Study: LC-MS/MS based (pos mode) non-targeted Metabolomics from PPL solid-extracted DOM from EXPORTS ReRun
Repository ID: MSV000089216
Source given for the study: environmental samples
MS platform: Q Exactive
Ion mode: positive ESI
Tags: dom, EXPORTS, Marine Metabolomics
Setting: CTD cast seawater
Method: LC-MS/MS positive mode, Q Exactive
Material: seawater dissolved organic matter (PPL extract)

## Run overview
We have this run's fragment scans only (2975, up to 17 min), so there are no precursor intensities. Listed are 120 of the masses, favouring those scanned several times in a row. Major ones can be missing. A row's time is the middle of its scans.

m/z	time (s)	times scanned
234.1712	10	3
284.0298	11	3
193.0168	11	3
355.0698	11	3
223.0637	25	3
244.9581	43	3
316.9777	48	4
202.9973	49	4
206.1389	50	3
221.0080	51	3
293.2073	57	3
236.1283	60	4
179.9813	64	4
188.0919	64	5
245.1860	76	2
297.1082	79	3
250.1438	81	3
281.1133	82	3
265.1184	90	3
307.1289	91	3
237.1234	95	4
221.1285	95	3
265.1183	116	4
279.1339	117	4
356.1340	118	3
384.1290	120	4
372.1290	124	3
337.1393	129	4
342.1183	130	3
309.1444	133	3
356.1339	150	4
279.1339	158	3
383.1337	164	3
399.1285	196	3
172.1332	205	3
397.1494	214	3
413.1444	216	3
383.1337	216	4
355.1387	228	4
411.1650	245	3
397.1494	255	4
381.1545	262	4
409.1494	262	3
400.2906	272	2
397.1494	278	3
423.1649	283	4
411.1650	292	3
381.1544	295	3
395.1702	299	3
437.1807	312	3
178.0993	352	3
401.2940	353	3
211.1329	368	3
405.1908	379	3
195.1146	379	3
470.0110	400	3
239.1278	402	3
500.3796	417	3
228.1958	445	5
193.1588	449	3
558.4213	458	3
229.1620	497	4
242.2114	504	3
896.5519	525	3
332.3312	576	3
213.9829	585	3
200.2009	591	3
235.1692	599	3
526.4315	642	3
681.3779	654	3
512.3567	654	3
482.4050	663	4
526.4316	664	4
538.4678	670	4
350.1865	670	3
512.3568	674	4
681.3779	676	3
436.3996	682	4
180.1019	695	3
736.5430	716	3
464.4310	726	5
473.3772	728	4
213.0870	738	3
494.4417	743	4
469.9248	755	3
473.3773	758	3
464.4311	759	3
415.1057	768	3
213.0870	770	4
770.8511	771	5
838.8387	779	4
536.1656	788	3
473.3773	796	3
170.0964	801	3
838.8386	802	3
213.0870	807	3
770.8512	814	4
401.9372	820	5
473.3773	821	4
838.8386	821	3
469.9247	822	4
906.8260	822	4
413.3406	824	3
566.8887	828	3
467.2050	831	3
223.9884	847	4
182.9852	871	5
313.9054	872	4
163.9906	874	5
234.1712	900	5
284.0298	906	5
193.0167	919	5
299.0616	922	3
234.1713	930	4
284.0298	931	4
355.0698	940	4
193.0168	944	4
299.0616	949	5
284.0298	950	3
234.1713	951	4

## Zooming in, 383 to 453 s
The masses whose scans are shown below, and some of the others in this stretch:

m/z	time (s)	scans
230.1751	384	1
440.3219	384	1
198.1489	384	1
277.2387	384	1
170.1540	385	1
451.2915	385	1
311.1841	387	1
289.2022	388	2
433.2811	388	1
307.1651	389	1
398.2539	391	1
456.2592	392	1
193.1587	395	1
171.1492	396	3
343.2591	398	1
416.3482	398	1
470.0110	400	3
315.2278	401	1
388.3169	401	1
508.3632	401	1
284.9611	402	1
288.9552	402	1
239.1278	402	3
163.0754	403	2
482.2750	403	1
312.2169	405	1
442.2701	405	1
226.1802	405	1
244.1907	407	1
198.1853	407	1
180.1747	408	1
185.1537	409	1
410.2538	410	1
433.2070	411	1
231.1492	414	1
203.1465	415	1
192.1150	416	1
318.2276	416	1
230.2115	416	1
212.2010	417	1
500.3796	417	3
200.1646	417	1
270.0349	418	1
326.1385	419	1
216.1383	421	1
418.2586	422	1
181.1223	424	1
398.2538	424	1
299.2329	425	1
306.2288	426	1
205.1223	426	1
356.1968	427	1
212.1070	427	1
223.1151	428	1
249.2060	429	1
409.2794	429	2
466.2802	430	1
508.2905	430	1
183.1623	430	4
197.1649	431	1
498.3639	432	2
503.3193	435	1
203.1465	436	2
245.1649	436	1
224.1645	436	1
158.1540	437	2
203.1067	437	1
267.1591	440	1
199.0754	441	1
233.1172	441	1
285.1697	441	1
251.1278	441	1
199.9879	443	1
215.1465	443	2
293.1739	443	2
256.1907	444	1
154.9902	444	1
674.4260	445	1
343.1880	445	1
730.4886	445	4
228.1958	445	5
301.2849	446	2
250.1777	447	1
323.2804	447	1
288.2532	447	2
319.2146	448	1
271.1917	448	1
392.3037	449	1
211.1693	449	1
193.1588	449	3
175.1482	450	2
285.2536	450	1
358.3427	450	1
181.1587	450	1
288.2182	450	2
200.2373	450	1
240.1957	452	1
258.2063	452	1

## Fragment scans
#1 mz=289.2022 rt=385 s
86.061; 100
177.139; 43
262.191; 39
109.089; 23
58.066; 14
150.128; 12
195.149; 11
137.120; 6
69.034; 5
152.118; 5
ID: Losses from the precursor: HCN to 262.191. Small ions: 86.061 C4H8NO+, 69.034 C4H5O+. Formula: undetermined. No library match.

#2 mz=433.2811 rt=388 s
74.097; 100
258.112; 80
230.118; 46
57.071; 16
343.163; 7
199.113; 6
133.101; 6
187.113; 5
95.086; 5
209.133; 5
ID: Small ions: 74.097 C4H12N+. Formula candidates: C23H37N4O4+ 0.37. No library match.

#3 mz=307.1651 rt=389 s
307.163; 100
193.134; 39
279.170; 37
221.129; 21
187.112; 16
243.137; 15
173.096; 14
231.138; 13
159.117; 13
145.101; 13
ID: Losses from the precursor: CO to 279.170. Small ions: 159.117 C12H15+. Formula: undetermined. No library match.

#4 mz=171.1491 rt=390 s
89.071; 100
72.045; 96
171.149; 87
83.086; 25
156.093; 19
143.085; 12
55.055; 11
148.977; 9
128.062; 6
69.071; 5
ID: [M+H]+ of C9H18N2O; best candidate, uncertain: 3-Cyclohexyl-1,1-dimethylurea, CN(C)C(=O)NC1CCCCC1. Confidence 0.54.
Peak formulas, by exact mass:
  m/z 55.055 C4H7+
  m/z 69.071 C5H9+
  m/z 72.045 C3H6NO+ loss of C6H13N
  m/z 83.086 C6H11+ loss of C3H8N2O
  m/z 89.071 C3H9N2O+ loss of C6H10
  m/z 171.149 C9H19N2O+ (precursor)
Candidates for C9H18N2O [M+H]+, with the chance of each:
  0.54 3-Cyclohexyl-1,1-dimethylurea, CN(C)C(=O)NC1CCCCC1
  0.46 not listed

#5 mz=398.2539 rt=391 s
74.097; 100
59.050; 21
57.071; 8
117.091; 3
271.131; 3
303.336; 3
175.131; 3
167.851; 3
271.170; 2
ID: Tentative composition C21H36NO6+. A better scan would help confirm this. Confidence 0.81.
Peak formulas, by exact mass:
  m/z 57.071 C4H9+
  m/z 59.050 C3H7O+
  m/z 74.097 C4H12N+

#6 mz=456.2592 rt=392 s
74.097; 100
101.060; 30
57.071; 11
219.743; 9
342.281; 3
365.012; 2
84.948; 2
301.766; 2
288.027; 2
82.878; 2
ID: Formula candidates: C23H38NO8+ 0.75. Assuming C23H38NO8+: assigned ions: 101.060 C5H9O2+, 57.071 C4H9+. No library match.

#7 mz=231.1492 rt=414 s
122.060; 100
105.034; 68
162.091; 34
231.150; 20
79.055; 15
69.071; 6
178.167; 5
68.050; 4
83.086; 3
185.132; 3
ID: Likely formula C14H18N2O ([M+H]+, ion C14H19N2O+). Confidence 0.94.
Peak formulas, by exact mass:
  m/z 69.071 C5H9+
  m/z 79.055 C6H7+
  m/z 105.034 C7H5O+
  m/z 122.060 C7H8NO+
  m/z 162.091 C10H12NO+ loss of C4H7N
  m/z 231.150 C14H19N2O+ (precursor)

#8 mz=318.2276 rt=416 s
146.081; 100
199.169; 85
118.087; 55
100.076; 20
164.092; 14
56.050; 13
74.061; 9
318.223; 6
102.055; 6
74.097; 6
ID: Likely formula C16H31NO5 ([M+H]+, ion C16H32NO5+). Confidence 0.99.
Peak formulas, by exact mass:
  m/z 56.050 C3H6N+
  m/z 74.061 C3H8NO+
  m/z 74.097 C4H12N+
  m/z 100.076 C5H10NO+
  m/z 102.055 C4H8NO2+
  m/z 118.087 C5H12NO2+
  m/z 146.081 C6H12NO3+
  m/z 164.092 C6H14NO4+
  m/z 199.169 C12H23O2+
Candidates for C16H31NO5 [M+H]+, with the chance of each:
  0.12 CCCCCCCCCC(=O)OCCN(CCO)CC(=O)O (in silico)
  0.88 not listed

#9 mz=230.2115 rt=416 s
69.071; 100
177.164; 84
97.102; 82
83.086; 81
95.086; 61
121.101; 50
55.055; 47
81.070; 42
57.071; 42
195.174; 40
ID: The ion is C13H28NO2+. Confidence 0.99.
Peak formulas, by exact mass:
  m/z 55.055 C4H7+
  m/z 57.071 C4H9+
  m/z 69.071 C5H9+
  m/z 81.070 C6H9+
  m/z 83.086 C6H11+
  m/z 95.086 C7H11+
  m/z 97.102 C7H13+
  m/z 121.101 C9H13+
  m/z 177.164 C13H21+ loss of 2 H2O + NH3
  m/z 195.174 C13H23O+ loss of H2O + NH3

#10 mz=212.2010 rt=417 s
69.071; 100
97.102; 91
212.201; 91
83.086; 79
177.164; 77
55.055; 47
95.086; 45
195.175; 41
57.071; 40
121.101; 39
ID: The ion is C13H26NO+. Confidence 1.00.
Peak formulas, by exact mass:
  m/z 55.055 C4H7+
  m/z 57.071 C4H9+
  m/z 69.071 C5H9+
  m/z 83.086 C6H11+
  m/z 95.086 C7H11+
  m/z 97.102 C7H13+
  m/z 177.164 C13H21+ loss of H2O + NH3
  m/z 195.175 C13H23O+ loss of NH3
  m/z 212.201 C13H26NO+ (precursor)

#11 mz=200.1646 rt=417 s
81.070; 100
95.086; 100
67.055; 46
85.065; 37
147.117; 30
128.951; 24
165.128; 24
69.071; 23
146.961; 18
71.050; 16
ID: The ion is C11H22NO2+. Confidence 0.96.
Peak formulas, by exact mass:
  m/z 67.055 C5H7+
  m/z 69.071 C5H9+
  m/z 71.050 C4H7O+
  m/z 81.070 C6H9+
  m/z 85.065 C5H9O+
  m/z 95.086 C7H11+
  m/z 147.117 C11H15+ loss of 2 H2O + NH3
  m/z 165.128 C11H17O+ loss of H2O + NH3

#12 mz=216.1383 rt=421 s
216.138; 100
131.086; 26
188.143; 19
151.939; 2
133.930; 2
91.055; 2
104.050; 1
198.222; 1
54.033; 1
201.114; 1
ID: The ion is C14H18NO+. Confidence 0.97.
Peak formulas, by exact mass:
  m/z 91.055 C7H7+
  m/z 104.050 C7H6N+
  m/z 131.086 C10H11+ loss of C4H7NO
  m/z 188.143 C13H18N+ loss of CO
  m/z 216.138 C14H18NO+ (precursor)

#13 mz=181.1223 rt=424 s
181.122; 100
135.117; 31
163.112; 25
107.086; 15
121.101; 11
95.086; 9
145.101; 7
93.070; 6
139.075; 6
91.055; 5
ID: Level 2: Dihydroactinidiolide | C11H16O2 | [M+H]+ | CC1(C)CCCC2(C)OC(=O)C=C12.
Peak formulas, by exact mass:
  m/z 91.055 C7H7+ loss of C4H10O2
  m/z 93.070 C7H9+ loss of C4H8O2
  m/z 95.086 C7H11+ loss of C4H6O2
  m/z 107.086 C8H11+ loss of C3H6O2
  m/z 121.101 C9H13+ loss of C2H4O2
  m/z 135.117 C10H15+ loss of CH2O2
  m/z 139.075 C8H11O2+ loss of C3H6
  m/z 145.101 C11H13+ loss of 2 H2O
  m/z 163.112 C11H15O+ loss of H2O
  m/z 181.122 C11H17O2+ (precursor)

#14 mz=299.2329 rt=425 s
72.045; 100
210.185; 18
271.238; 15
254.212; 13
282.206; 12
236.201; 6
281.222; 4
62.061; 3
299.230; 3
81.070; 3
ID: Tentative composition C16H31N2O3+. Confidence 0.77.
Peak formulas, by exact mass:
  m/z 72.045 C3H6NO+
  m/z 210.185 C13H24NO+ loss of C3H7NO2
  m/z 236.201 C15H26NO+ loss of CH5NO2
  m/z 254.212 C15H28NO2+ loss of CH3NO
  m/z 271.238 C15H31N2O2+ loss of CO

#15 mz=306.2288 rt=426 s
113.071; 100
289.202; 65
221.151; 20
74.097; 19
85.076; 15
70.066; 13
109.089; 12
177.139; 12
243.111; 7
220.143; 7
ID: Tentative composition C16H28N5O+. Confidence 0.62.
Peak formulas, by exact mass:
  m/z 70.066 C4H8N+
  m/z 74.097 C4H12N+
  m/z 85.076 C4H9N2+
  m/z 113.071 C5H9N2O+
  m/z 177.139 C11H17N2+
  m/z 289.202 C16H25N4O+ loss of NH3

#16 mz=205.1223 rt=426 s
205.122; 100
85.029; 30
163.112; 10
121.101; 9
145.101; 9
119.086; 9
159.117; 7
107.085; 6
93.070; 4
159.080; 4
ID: The ion is C13H17O2+. Confidence 1.00.
Peak formulas, by exact mass:
  m/z 85.029 C4H5O2+
  m/z 93.070 C7H9+
  m/z 107.085 C8H11+ loss of C5H6O2
  m/z 119.086 C9H11+ loss of C4H6O2
  m/z 121.101 C9H13+ loss of C4H4O2
  m/z 145.101 C11H13+ loss of C2H4O2
  m/z 159.080 C11H11O+ loss of C2H6O
  m/z 159.117 C12H15+ loss of CH2O2
  m/z 163.112 C11H15O+ loss of C2H2O
  m/z 205.122 C13H17O2+ (precursor)

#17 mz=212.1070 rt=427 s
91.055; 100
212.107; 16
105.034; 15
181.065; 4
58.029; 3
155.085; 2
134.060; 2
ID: The ion is C14H14NO+. Confidence 1.00.
Peak formulas, by exact mass:
  m/z 91.055 C7H7+
  m/z 105.034 C7H5O+
  m/z 212.107 C14H14NO+ (precursor)

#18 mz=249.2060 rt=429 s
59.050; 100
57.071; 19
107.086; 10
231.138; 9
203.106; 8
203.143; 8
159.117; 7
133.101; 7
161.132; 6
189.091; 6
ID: Likely formula C13H28O4 ([M+H]+, ion C13H29O4+). Confidence 0.97.
Peak formulas, by exact mass:
  m/z 57.071 C4H9+
  m/z 59.050 C3H7O+
  m/z 107.086 C8H11+
  m/z 133.101 C10H13+
  m/z 161.132 C12H17+

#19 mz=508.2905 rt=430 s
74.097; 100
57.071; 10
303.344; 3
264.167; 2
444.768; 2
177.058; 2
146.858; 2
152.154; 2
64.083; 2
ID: Tentative composition C27H42NO8+. A better scan would help confirm this. Confidence 0.70.
Peak formulas, by exact mass:
  m/z 57.071 C4H9+
  m/z 74.097 C4H12N+

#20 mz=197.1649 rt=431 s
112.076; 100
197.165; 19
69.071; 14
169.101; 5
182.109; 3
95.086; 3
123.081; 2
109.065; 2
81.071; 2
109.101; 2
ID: The ion is C11H21N2O+. Confidence 0.99.
Peak formulas, by exact mass:
  m/z 69.071 C5H9+
  m/z 112.076 C6H10NO+ loss of C5H11N
  m/z 197.165 C11H21N2O+ (precursor)

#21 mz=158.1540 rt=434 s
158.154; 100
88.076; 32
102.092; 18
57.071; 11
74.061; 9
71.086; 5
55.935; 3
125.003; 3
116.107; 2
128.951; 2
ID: Likely formula C9H19NO ([M+H]+, ion C9H20NO+). Confidence 0.99.
Peak formulas, by exact mass:
  m/z 57.071 C4H9+
  m/z 71.086 C5H11+ loss of C4H9NO
  m/z 74.061 C3H8NO+ loss of C6H12
  m/z 88.076 C4H10NO+ loss of C5H10
  m/z 102.092 C5H12NO+ loss of C4H8
  m/z 116.107 C6H14NO+ loss of C3H6
  m/z 158.154 C9H20NO+ (precursor)
Candidates for C9H19NO [M+H]+, with the chance of each:
  0.32 Nonanamide, CCCCCCCCC(N)=O
  0.68 not listed

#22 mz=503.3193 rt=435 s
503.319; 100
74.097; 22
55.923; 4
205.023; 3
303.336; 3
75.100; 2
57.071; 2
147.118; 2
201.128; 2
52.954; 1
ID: Tentative composition C24H48NaO9+. This ion alone may not settle the call.

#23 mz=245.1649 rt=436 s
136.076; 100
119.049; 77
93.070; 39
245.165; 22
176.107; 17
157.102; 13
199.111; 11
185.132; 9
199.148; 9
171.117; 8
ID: The ion is C15H21N2O+. Confidence 0.91.
Peak formulas, by exact mass:
  m/z 93.070 C7H9+
  m/z 119.049 C8H7O+
  m/z 136.076 C8H10NO+
  m/z 157.102 C12H13+ loss of C3H8N2O
  m/z 171.117 C13H15+ loss of C2H6N2O
  m/z 176.107 C11H14NO+ loss of C4H7N
  m/z 185.132 C14H17+ loss of CH4N2O
  m/z 245.165 C15H21N2O+ (precursor)

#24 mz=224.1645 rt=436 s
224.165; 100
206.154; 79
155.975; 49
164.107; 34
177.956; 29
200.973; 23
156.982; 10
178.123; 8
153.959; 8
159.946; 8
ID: The ion is C13H22NO2+. A better scan would help confirm this.

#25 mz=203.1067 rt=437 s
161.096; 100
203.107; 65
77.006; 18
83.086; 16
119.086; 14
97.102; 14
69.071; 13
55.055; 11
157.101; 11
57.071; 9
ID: The ion is C13H15O2+. Confidence 1.00.
Peak formulas, by exact mass:
  m/z 55.055 C4H7+
  m/z 57.071 C4H9+
  m/z 69.071 C5H9+
  m/z 83.086 C6H11+
  m/z 119.086 C9H11+ loss of C4H4O2
  m/z 157.101 C12H13+ loss of CH2O2
  m/z 161.096 C11H13O+ loss of C2H2O
  m/z 203.107 C13H15O2+ (precursor)

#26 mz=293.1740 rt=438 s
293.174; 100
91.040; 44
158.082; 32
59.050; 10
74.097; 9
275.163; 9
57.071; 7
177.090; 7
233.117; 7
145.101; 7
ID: Small ions: 145.101 C11H13+, 91.040 C3H7O3+, 74.097 C4H12N+. Formula: undetermined. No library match.

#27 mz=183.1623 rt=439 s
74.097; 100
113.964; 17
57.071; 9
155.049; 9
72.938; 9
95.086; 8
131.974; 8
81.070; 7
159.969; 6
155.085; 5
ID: Small ions: 74.097 C4H12N+. Formula: undetermined. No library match.

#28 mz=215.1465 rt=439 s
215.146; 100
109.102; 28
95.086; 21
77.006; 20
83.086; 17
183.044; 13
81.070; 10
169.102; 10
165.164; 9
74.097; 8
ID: Tentative composition C12H23OS+. Confidence 0.82.
Peak formulas, by exact mass:
  m/z 77.006 C2H5OS+
  m/z 81.070 C6H9+
  m/z 83.086 C6H11+
  m/z 95.086 C7H11+
  m/z 109.102 C8H13+
  m/z 165.164 C12H21+ loss of H2OS
  m/z 215.146 C12H23OS+ (precursor)

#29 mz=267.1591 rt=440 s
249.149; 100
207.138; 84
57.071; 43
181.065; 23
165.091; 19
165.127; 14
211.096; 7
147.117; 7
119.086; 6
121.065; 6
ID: Likely formula C15H22O4 ([M+H]+, ion C15H23O4+). Confidence 0.75.
Peak formulas, by exact mass:
  m/z 57.071 C4H9+
  m/z 119.086 C9H11+
  m/z 121.065 C8H9O+
  m/z 147.117 C11H15+
  m/z 165.091 C10H13O2+
  m/z 165.127 C11H17O+
  m/z 207.138 C13H19O2+ loss of C2H4O2
  m/z 249.149 C15H21O3+ loss of H2O

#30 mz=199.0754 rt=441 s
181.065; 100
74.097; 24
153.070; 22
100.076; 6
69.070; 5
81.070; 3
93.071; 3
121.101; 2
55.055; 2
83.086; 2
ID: Likely formula C13H10O2 ([M+H]+, ion C13H11O2+). Confidence 0.99.
Peak formulas, by exact mass:
  m/z 153.070 C12H9+ loss of CH2O2
  m/z 181.065 C13H9O+ loss of H2O
Candidates for C13H10O2 [M+H]+, with the chance of each:
  0.05 Xanthydrol, OC1c2ccccc2Oc2ccccc21
  0.04 4-phenylbenzoic-acid, O=C(O)c1ccc(-c2ccccc2)cc1
  0.03 2-phenylbenzoic acid, O=C(O)c1ccccc1-c1ccccc1
  0.88 not listed

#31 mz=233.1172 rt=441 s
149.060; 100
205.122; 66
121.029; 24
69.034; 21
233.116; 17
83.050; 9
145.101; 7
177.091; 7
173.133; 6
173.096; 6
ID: The ion is C14H17O3+. Confidence 1.00.
Peak formulas, by exact mass:
  m/z 69.034 C4H5O+
  m/z 83.050 C5H7O+
  m/z 121.029 C7H5O2+
  m/z 145.101 C11H13+ loss of C3H4O3
  m/z 149.060 C9H9O2+ loss of C5H8O
  m/z 173.096 C12H13O+ loss of C2H4O2
  m/z 177.091 C11H13O2+ loss of C3H4O
  m/z 205.122 C13H17O2+ loss of CO
  m/z 233.116 C14H17O3+ (precursor)

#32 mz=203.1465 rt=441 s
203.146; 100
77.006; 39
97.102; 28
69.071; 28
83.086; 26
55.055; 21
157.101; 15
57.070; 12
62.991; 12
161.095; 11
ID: Tentative composition C11H23OS+. Confidence 0.85.
Peak formulas, by exact mass:
  m/z 55.055 C4H7+
  m/z 57.070 C4H9+
  m/z 62.991 CH3OS+
  m/z 69.071 C5H9+
  m/z 77.006 C2H5OS+
  m/z 83.086 C6H11+
  m/z 97.102 C7H13+
  m/z 203.146 C11H23OS+ (precursor)
Candidates for C11H22OS [M+H]+, with the chance of each:
  0.17 CCCCCCCCCCC=S=O (in silico)
  0.83 not listed

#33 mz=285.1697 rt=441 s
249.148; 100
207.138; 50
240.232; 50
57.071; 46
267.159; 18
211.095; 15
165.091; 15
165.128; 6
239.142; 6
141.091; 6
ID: Likely formula C15H24O5 ([M+H]+, ion C15H25O5+). Confidence 0.81.
Peak formulas, by exact mass:
  m/z 57.071 C4H9+
  m/z 141.091 C8H13O2+
  m/z 165.091 C10H13O2+
  m/z 165.128 C11H17O+
  m/z 207.138 C13H19O2+ loss of C2H6O3
  m/z 249.148 C15H21O3+ loss of 2 H2O
  m/z 267.159 C15H23O4+ loss of H2O

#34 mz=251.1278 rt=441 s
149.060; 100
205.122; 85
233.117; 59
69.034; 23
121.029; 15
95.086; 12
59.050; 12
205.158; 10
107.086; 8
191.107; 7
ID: Likely formula C14H18O4 ([M+H]+, ion C14H19O4+). Confidence 0.94.
Peak formulas, by exact mass:
  m/z 59.050 C3H7O+
  m/z 69.034 C4H5O+
  m/z 95.086 C7H11+
  m/z 107.086 C8H11+
  m/z 121.029 C7H5O2+
  m/z 149.060 C9H9O2+
  m/z 191.107 C12H15O2+ loss of C2H4O2
  m/z 205.122 C13H17O2+ loss of CH2O2
Candidates for C14H18O4 [M+H]+, with the chance of each:
  0.22 5-(4-ethoxyphenyl)-3-methyl-5-oxopentanoic acid, CCOc1ccc(C(=O)CC(C)CC(=O)O)cc1
  0.17 6-(4-ethoxyphenyl)-6-oxohexanoic acid, CCOc1ccc(C(=O)CCCCC(=O)O)cc1
  0.61 not listed

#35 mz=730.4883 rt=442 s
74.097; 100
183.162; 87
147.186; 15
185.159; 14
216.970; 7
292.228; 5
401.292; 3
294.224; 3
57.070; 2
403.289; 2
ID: Formula candidates: C42H68NO9+ 0.57. Top candidate: [M+H]+ of C42H67NO9. Assuming C42H68NO9+: assigned product ions: 292.228 C18H30NO2+, 74.097 C4H12N+. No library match.

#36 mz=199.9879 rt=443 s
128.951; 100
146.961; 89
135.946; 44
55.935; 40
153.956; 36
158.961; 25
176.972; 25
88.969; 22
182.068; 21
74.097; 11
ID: Reads as inorganic or metal-containing ion. Confidence 0.80.

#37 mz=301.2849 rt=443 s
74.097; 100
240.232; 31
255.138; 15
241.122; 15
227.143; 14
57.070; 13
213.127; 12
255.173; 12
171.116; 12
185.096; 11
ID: Tentative composition C17H37N2O2+. A better scan would help confirm this.

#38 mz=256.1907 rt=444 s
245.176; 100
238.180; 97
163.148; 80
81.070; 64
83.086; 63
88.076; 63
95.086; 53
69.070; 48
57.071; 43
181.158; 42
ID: The ion is C14H26NO3+. Confidence 0.98.
Peak formulas, by exact mass:
  m/z 57.071 C4H9+
  m/z 69.070 C5H9+
  m/z 81.070 C6H9+
  m/z 83.086 C6H11+
  m/z 88.076 C4H10NO+
  m/z 95.086 C7H11+
  m/z 163.148 C12H19+ loss of C2H7NO3
  m/z 238.180 C14H24NO2+ loss of H2O

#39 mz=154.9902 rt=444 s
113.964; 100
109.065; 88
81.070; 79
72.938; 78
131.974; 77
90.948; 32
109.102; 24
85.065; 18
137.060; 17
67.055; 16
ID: Reads as iron adduct ion (FeC4H7N2O+). Confidence 0.93.

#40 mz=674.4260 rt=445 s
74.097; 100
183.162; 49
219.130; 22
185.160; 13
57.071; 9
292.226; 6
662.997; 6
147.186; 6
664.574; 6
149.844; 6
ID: Small ions: 74.097 C4H12N+, 57.071 C4H9+. Formula: undetermined. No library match.

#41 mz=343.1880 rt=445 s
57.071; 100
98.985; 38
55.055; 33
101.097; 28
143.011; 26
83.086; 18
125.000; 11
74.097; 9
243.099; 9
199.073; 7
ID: Likely formula C14H31O7P ([M+H]+, ion C14H32O7P+). Confidence 0.98.
Peak formulas, by exact mass:
  m/z 55.055 C4H7+
  m/z 57.071 C4H9+
  m/z 83.086 C6H11+
  m/z 98.985 H4O4P+
  m/z 101.097 C6H13O+
  m/z 125.000 C2H6O4P+
  m/z 143.011 C2H8O5P+
  m/z 199.073 C6H16O5P+
Candidates for C14H31O7P [M+H]+, with the chance of each:
  0.24 bis(2-butoxyethyl) 2-hydroxyethyl phosphate, CCCCOCCOP(=O)(OCCO)OCCOCCCC
  0.05 CCCCOCCOCCOP(=O)(O)OCCOCCCC (in silico)
  0.71 not listed

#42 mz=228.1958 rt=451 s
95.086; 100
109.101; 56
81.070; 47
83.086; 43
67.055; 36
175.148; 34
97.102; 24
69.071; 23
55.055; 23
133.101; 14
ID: The ion is C13H26NO2+. Confidence 1.00.
Peak formulas, by exact mass:
  m/z 55.055 C4H7+
  m/z 67.055 C5H7+
  m/z 69.071 C5H9+
  m/z 81.070 C6H9+
  m/z 83.086 C6H11+
  m/z 95.086 C7H11+
  m/z 97.102 C7H13+
  m/z 109.101 C8H13+
  m/z 133.101 C10H13+
  m/z 175.148 C13H19+ loss of 2 H2O + NH3

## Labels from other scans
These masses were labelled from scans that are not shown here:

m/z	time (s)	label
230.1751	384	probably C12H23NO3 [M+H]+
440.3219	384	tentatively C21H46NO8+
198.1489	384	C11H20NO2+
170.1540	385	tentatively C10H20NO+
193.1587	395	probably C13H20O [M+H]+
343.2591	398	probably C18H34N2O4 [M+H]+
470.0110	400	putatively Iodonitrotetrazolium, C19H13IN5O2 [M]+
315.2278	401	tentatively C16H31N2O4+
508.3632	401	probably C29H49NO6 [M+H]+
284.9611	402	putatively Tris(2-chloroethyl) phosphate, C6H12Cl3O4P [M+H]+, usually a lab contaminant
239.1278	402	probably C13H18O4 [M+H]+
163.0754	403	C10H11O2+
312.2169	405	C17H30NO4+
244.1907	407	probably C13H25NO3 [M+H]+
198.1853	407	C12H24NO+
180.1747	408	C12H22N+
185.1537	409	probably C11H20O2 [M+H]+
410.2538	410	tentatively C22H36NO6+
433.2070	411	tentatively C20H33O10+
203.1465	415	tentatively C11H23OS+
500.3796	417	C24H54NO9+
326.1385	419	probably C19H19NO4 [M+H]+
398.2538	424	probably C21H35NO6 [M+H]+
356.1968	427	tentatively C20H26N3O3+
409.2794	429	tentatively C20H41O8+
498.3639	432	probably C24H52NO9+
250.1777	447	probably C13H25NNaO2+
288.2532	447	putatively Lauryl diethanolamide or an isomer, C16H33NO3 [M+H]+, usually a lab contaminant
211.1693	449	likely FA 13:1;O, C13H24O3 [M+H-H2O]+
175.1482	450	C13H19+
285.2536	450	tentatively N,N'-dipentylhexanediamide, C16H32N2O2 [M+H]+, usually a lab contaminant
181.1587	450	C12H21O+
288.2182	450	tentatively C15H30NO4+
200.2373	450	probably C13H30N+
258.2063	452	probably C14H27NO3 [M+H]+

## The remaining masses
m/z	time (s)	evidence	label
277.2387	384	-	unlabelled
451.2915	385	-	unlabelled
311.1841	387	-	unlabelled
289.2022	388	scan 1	unlabelled
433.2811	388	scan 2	unlabelled
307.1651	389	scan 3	unlabelled
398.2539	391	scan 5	tentatively C21H36NO6+
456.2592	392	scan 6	unlabelled
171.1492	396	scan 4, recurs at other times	tentatively 3-Cyclohexyl-1,1-dimethylurea, C9H18N2O [M+H]+ (perhaps background, or a peak's tail)
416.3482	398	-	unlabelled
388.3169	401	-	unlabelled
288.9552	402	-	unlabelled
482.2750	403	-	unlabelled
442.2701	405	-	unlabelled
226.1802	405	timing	probably [M+H-H2O]+ of the molecule that gives 244.1907 (C13H25NO3)
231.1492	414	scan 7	probably C14H18N2O [M+H]+
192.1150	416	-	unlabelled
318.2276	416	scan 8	probably C16H31NO5 [M+H]+
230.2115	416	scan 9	C13H28NO2+
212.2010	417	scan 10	C13H26NO+
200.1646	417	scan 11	C11H22NO2+
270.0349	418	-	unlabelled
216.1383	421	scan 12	C14H18NO+
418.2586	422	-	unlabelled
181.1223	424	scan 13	putatively Dihydroactinidiolide, C11H16O2 [M+H]+
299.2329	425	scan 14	tentatively C16H31N2O3+
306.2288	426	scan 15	tentatively C16H28N5O+
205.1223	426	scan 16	C13H17O2+
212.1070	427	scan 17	C14H14NO+
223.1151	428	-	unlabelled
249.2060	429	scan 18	probably C13H28O4 [M+H]+
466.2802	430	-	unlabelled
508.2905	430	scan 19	tentatively C27H42NO8+
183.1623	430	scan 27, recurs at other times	unlabelled (perhaps background, or a peak's tail)
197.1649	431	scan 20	C11H21N2O+
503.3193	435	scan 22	tentatively C24H48NaO9+
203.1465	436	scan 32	tentatively C11H23OS+
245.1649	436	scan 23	C15H21N2O+
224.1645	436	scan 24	probably C13H22NO2+
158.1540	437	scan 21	probably C9H19NO [M+H]+
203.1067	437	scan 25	C13H15O2+
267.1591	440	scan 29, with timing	probably [M+H-H2O]+ of the molecule that gives 285.1697 (C15H24O5)
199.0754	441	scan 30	probably C13H10O2 [M+H]+
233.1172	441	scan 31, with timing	probably [M+H-H2O]+ of the molecule that gives 251.1278 (C14H18O4)
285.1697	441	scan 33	probably C15H24O5 [M+H]+
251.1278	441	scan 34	probably C14H18O4 [M+H]+
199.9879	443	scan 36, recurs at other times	probably an inorganic or metal-containing ion (perhaps background, or a peak's tail)
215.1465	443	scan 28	tentatively C12H23OS+
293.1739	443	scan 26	unlabelled
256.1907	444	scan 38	C14H26NO3+
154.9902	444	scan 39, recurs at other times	probably an iron adduct ion (perhaps background, or a peak's tail)
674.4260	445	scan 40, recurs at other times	unlabelled (perhaps background, or a peak's tail)
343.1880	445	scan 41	probably C14H31O7P [M+H]+
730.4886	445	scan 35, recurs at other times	unlabelled (perhaps background, or a peak's tail)
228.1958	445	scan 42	C13H26NO2+
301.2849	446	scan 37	tentatively C17H37N2O2+
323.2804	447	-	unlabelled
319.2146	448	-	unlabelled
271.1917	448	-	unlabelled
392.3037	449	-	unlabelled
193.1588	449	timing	probably [M+H-2H2O]+ of the molecule that gives 211.1693 (likely FA 13:1;O)
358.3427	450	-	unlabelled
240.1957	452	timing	probably [M+H-H2O]+ of the molecule that gives 258.2063 (C14H27NO3)

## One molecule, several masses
- At 407 s, 2 masses probably come from one molecule, C13H25NO3: 244.1907 [M+H]+ and 226.1802 [M+H-H2O]+.
- At 441 s, 2 masses probably come from one molecule, C15H24O5: 285.1697 [M+H]+ and 267.1591 [M+H-H2O]+.
- At 441 s, 2 masses probably come from one molecule, C14H18O4: 251.1278 [M+H]+ and 233.1172 [M+H-H2O]+.
- At 449 s, 2 masses probably come from one molecule, likely FA 13:1;O (C13H24O3): 211.1693 [M+H-H2O]+ and 193.1588 [M+H-2H2O]+.
- At 452 s, 2 masses probably come from one molecule, C14H27NO3: 258.2063 [M+H]+ and 240.1957 [M+H-H2O]+.